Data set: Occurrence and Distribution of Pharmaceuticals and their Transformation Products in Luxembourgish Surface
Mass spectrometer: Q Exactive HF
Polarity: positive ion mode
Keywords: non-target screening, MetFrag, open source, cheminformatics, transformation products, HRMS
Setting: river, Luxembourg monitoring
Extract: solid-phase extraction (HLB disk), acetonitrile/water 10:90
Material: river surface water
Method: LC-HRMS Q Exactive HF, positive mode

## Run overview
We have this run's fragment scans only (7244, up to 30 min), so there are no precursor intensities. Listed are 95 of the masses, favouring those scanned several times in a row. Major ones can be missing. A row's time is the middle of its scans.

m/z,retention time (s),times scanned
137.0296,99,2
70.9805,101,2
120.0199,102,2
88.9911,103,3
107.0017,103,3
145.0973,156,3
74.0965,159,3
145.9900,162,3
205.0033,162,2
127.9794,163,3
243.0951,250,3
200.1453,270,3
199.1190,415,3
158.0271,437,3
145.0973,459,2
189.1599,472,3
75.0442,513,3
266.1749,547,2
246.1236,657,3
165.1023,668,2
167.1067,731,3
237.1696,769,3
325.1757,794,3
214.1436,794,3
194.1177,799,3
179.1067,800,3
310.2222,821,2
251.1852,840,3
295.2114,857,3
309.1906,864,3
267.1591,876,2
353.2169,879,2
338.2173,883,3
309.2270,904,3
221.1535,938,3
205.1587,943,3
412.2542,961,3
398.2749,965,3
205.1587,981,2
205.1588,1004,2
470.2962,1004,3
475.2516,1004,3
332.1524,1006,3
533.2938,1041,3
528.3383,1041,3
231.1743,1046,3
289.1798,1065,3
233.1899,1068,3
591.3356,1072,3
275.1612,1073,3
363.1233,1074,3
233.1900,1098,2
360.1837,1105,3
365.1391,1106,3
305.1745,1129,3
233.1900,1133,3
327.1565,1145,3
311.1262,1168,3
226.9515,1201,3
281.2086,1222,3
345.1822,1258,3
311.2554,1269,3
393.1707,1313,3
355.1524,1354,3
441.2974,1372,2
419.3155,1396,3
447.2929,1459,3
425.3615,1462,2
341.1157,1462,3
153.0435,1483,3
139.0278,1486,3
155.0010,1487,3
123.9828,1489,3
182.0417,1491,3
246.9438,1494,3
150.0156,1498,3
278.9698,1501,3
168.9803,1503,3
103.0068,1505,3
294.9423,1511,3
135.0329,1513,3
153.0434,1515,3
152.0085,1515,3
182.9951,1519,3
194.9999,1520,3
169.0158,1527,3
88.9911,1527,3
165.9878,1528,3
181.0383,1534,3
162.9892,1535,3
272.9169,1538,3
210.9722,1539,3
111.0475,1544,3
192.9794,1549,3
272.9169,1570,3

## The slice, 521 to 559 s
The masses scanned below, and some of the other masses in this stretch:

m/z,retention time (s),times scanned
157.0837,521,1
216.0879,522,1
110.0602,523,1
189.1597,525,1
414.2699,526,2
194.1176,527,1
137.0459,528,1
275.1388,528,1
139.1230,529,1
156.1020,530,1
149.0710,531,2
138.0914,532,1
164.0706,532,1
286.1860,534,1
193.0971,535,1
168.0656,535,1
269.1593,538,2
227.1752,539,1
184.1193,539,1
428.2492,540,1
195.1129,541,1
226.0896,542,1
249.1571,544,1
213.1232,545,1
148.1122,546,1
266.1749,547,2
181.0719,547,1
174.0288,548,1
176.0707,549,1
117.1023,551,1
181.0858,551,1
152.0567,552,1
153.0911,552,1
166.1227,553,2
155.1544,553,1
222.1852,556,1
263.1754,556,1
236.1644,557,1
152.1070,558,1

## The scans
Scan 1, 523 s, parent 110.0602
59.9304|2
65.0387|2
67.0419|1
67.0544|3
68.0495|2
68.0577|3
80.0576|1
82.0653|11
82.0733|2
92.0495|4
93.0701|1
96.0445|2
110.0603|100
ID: C6H8NO+; most likely C6H7NO as [M+H]+. No structure assigned. Estimated probability 0.83.
Peak assignments:
65.0387: C5H5+
67.0544: C5H7+
68.0495: C4H6N+
82.0653: C5H8N+
92.0495: C6H6N+
96.0445: C5H6NO+
110.0603: precursor

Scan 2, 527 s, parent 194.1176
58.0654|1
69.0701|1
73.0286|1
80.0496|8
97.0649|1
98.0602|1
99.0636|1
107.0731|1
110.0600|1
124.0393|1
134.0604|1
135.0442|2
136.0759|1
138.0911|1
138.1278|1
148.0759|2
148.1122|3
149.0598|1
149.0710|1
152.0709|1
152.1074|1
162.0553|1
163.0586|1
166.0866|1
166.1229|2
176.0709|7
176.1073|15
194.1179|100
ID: C11H16NO2+; most likely C11H15NO2 as [M+H]+. No structure assigned. Estimated probability 0.84.
Peak assignments:
69.0701: C5H9+
80.0496: C5H6N+
98.0602: C5H8NO+
135.0442: C8H7O2+
136.0759: C8H10NO+
138.1278: C9H16N+
148.0759: C9H10NO+
148.1122: C10H14N+
149.0598: C9H9O2+
152.0709: C8H10NO2+
152.1074: C9H14NO+
166.0866: C9H12NO2+
166.1229: C10H16NO+
176.1073: C11H14NO+
194.1179: precursor

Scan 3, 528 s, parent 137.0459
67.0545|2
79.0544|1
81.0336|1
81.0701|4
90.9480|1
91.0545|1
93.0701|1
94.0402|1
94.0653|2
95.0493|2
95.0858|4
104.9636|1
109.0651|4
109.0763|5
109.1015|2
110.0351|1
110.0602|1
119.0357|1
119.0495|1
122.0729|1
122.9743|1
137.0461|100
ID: Ion formula probably C5H5N4O+.

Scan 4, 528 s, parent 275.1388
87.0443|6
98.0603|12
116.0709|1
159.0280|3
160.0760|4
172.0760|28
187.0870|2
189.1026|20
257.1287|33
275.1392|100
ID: C15H19N2O3+; most likely C15H18N2O3 as [M+H]+. No structure assigned. Estimated probability 0.91.
Peak assignments:
87.0443: C4H7O2+
98.0603: C5H8NO+
160.0760: C10H10NO+
172.0760: C11H10NO+
187.0870: C11H11N2O+
189.1026: C11H13N2O+
257.1287: C15H17N2O2+
275.1392: precursor
Chance of each structure for C15H18N2O3 [M+H]+:
14% O=C(O)CCCN1CCc2cccc3c2C1CNC3=O
8% O=C(O)CCCN1CCC(c2nc3ccccc3o2)C1 (in silico)
4% O=C(O)CCCN1CCC2(C1)C(=O)Nc1ccccc12 (in silico)
74% something else

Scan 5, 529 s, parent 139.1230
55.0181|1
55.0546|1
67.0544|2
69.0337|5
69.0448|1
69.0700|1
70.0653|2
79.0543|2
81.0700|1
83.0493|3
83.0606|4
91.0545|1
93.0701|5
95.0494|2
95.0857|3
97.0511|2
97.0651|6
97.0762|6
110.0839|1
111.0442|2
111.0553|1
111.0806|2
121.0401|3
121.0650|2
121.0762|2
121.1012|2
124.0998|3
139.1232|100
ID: C8H15N2+; most likely C8H14N2 as [M+H]+. No structure assigned.

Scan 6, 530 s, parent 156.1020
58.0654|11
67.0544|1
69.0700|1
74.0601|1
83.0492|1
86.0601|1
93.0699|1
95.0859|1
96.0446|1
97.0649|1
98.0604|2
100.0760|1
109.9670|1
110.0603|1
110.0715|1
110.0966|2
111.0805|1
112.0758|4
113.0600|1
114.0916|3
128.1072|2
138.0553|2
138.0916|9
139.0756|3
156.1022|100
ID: The ion is C8H14NO2+. Estimated probability 0.99.
Peak assignments:
58.0654: C3H8N+
67.0544: C5H7+
69.0700: C5H9+
74.0601: C3H8NO+
83.0492: C5H7O+
86.0601: C4H8NO+
93.0699: C7H9+
95.0859: C7H11+
96.0446: C5H6NO+
97.0649: C6H9O+
98.0604: C5H8NO+
100.0760: C5H10NO+
110.0603: C6H8NO+
110.0966: C7H12N+
111.0805: C7H11O+
112.0758: C6H10NO+
113.0600: C6H9O2+
114.0916: C6H12NO+
128.1072: C7H14NO+
138.0916: C8H12NO+
139.0756: C8H11O2+
156.1022: precursor

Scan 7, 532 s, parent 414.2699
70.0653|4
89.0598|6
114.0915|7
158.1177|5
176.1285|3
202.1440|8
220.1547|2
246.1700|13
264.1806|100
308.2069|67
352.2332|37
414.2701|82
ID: The ion is C18H40NO9+. Estimated probability 0.96.
Peak assignments:
89.0598: C4H9O2+
114.0915: C6H12NO+
158.1177: C8H16NO2+
202.1440: C10H20NO3+
264.1806: C12H26NO5+
308.2069: C14H30NO6+
352.2332: C16H34NO7+
414.2701: precursor

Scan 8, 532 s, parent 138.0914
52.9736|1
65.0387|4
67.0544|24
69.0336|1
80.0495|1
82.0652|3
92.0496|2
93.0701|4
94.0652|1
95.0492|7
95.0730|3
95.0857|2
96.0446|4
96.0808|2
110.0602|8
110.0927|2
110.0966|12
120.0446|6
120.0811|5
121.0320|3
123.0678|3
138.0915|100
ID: The ion is C8H12NO+. Estimated probability 0.97.
Peak assignments:
65.0387: C5H5+
67.0544: C5H7+
69.0336: C4H5O+
82.0652: C5H8N+
92.0496: C6H6N+
93.0701: C7H9+
94.0652: C6H8N+
95.0492: C6H7O+
95.0857: C7H11+
96.0446: C5H6NO+
96.0808: C6H10N+
110.0602: C6H8NO+
110.0966: C7H12N+
120.0811: C8H10N+
123.0678: C7H9NO+•
138.0915: precursor

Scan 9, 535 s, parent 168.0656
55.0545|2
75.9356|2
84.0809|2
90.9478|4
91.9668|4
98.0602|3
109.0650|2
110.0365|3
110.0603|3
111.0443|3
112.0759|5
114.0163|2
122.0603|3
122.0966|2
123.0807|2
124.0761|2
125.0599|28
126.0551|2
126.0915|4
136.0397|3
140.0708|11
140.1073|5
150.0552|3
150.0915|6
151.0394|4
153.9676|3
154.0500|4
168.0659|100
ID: The ion is C8H10NO3+. Estimated probability 0.99.
Peak assignments:
55.0545: C4H7+
84.0809: C5H10N+
98.0602: C5H8NO+
109.0650: C7H9O+
110.0603: C6H8NO+
111.0443: C6H7O2+
112.0759: C6H10NO+
122.0603: C7H8NO+
124.0761: C7H10NO+
125.0599: C7H9O2+
126.0551: C6H8NO2+
136.0397: C7H6NO2+
140.0708: C7H10NO2+
150.0552: C8H8NO2+
151.0394: C8H7O3+
154.0500: C7H8NO3+
168.0659: precursor

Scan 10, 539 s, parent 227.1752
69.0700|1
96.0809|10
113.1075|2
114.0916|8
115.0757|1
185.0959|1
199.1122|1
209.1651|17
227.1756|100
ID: The ion is C12H23N2O2+. Estimated probability 0.99.
Peak assignments:
69.0700: C5H9+
96.0809: C6H10N+
113.1075: C6H13N2+
114.0916: C6H12NO+
209.1651: C12H21N2O+
227.1756: precursor

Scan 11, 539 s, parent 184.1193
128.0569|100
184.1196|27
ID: C7H14N5O+; most likely C7H13N5O as [M+H]+. No structure assigned. Estimated probability 0.99. Class: Triazines.
Chance of each structure for C7H13N5O [M+H]+:
30% Terbutylazine-desethyl-2-hydroxy, CC(C)(C)Nc1nc(N)nc(O)n1
70% something else

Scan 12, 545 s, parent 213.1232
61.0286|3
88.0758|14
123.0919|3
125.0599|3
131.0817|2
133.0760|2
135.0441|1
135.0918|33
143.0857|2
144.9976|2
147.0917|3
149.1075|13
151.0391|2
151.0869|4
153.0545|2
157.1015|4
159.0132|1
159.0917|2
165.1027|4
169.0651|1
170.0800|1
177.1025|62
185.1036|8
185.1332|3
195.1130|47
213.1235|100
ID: C10H17N2O3+; most likely C10H16N2O3 as [M+H]+. No structure assigned. Estimated probability 0.97. Class: Diazines.
Peak assignments:
61.0286: C2H5O2+
88.0758: C4H10NO+
123.0919: C7H11N2+
125.0599: C7H9O2+
135.0918: C8H11N2+
147.0917: C9H11N2+
149.1075: C9H13N2+
151.0869: C8H11N2O+
165.1027: C9H13N2O+
177.1025: C10H13N2O+
195.1130: C10H15N2O2+
213.1235: precursor
Chance of each structure for C10H16N2O3 [M+H]+:
8% Cc1cnc(C)c(CC(O)C(O)CO)n1 (in silico)
7% 4-(5,6-dimethylpyrazin-2-yl)butane-1,2,3-triol, Cc1ncc(CC(O)C(O)CO)nc1C
4% Cc1cnc(CC(O)C(O)CO)c(C)n1 (in silico)
81% something else

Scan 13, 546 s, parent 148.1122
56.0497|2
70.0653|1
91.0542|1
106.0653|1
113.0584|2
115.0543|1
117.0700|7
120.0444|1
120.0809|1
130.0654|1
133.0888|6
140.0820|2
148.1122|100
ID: The ion is C10H14N+. Estimated probability 1.00.
Peak assignments:
56.0497: C3H6N+
70.0653: C4H8N+
91.0542: C7H7+
106.0653: C7H8N+
117.0700: C9H9+
120.0809: C8H10N+
148.1122: precursor

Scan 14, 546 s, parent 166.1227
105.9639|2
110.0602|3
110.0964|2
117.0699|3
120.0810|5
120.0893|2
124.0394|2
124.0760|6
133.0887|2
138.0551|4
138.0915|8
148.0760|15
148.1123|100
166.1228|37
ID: The ion is C10H16NO+. Estimated probability 1.00.
Peak assignments:
120.0810: C8H10N+
124.0760: C7H10NO+
138.0915: C8H12NO+
148.1123: C10H14N+
166.1228: precursor

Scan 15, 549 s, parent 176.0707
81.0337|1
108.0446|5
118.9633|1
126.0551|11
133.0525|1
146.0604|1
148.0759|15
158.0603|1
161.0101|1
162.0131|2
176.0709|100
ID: The ion is C10H10NO2+. Estimated probability 0.99.
Peak assignments:
81.0337: C5H5O+
108.0446: C6H6NO+
126.0551: C6H8NO2+
148.0759: C9H10NO+
158.0603: C10H8NO+
176.0709: precursor

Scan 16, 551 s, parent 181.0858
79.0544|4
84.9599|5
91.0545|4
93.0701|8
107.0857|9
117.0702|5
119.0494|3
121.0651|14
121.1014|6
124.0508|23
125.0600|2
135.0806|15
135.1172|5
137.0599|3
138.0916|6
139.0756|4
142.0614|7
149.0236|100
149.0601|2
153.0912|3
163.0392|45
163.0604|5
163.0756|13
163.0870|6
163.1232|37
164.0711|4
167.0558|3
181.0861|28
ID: The ion is C10H13O3+.

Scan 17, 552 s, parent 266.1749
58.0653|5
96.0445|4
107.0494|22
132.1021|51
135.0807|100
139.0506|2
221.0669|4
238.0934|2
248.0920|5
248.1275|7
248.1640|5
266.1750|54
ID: The ion is C15H24NO3+. Estimated probability 1.00.
Peak assignments:
58.0653: C3H8N+
107.0494: C7H7O+
132.1021: C6H14NO2+
135.0807: C9H11O+
248.1640: C15H22NO2+
266.1750: precursor

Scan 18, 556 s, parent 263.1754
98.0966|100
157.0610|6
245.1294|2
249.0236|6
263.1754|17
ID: Ion formula probably C15H23N2O2+. Estimated probability 0.82.
Peak assignments:
98.0966: C6H12N+
263.1754: precursor
Chance of each structure for C15H22N2O2 [M+H]+:
9% Cc1cc(O)cc(C)c1NC(=O)C1CCCCN1C
7% Cc1cccc(CO)c1NC(=O)C1CCCCN1C (in silico)
5% N-(4-ethoxyphenyl)-2-piperidin-1-ylacetamide, CCOc1ccc(NC(=O)CN2CCCCC2)cc1
79% something else

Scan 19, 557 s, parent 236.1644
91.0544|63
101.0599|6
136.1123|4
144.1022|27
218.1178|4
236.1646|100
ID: C14H22NO2+; most likely C14H22NO2 as [M]+. No structure assigned. Estimated probability 0.72.
Peak assignments:
91.0544: C7H7+
101.0599: C5H9O2+
136.1123: C9H14N+
144.1022: C7H14NO2+
236.1646: precursor
Chance of each structure for C14H22NO2 [M]+:
17% C[N+](C)(CCCCC(=O)O)Cc1ccccc1 (in silico)
83% something else

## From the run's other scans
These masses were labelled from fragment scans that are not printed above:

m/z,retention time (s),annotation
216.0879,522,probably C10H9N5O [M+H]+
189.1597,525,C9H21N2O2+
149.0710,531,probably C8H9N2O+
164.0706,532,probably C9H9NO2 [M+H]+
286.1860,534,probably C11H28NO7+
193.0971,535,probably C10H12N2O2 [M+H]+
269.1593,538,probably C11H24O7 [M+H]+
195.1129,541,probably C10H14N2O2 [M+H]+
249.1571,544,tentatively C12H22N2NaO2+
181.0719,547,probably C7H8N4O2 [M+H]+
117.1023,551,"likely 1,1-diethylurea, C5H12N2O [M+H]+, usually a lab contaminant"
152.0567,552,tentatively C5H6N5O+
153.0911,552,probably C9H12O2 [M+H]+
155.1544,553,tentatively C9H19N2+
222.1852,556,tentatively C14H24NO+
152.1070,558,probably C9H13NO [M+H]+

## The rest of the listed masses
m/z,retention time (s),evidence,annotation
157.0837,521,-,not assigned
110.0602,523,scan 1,probably C6H7NO [M+H]+
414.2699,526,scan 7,C18H40NO9+
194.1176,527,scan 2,probably C11H15NO2 [M+H]+
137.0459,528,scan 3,tentatively C5H5N4O+
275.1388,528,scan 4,probably C15H18N2O3 [M+H]+
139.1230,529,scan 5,probably C8H14N2 [M+H]+
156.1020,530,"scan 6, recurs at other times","C8H14NO2+ (perhaps background, or a peak's tail)"
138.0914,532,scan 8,C8H12NO+
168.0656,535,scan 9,C8H10NO3+
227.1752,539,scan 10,C12H23N2O2+
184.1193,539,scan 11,probably C7H13N5O [M+H]+
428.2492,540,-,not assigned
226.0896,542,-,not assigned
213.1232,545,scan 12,probably C10H16N2O3 [M+H]+
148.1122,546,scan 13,C10H14N+
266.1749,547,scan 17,C15H24NO3+
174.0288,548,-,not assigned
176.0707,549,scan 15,C10H10NO2+
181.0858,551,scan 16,probably C10H13O3+
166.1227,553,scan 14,C10H16NO+
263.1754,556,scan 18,tentatively C15H23N2O2+
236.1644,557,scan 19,probably C14H22NO2 [M]+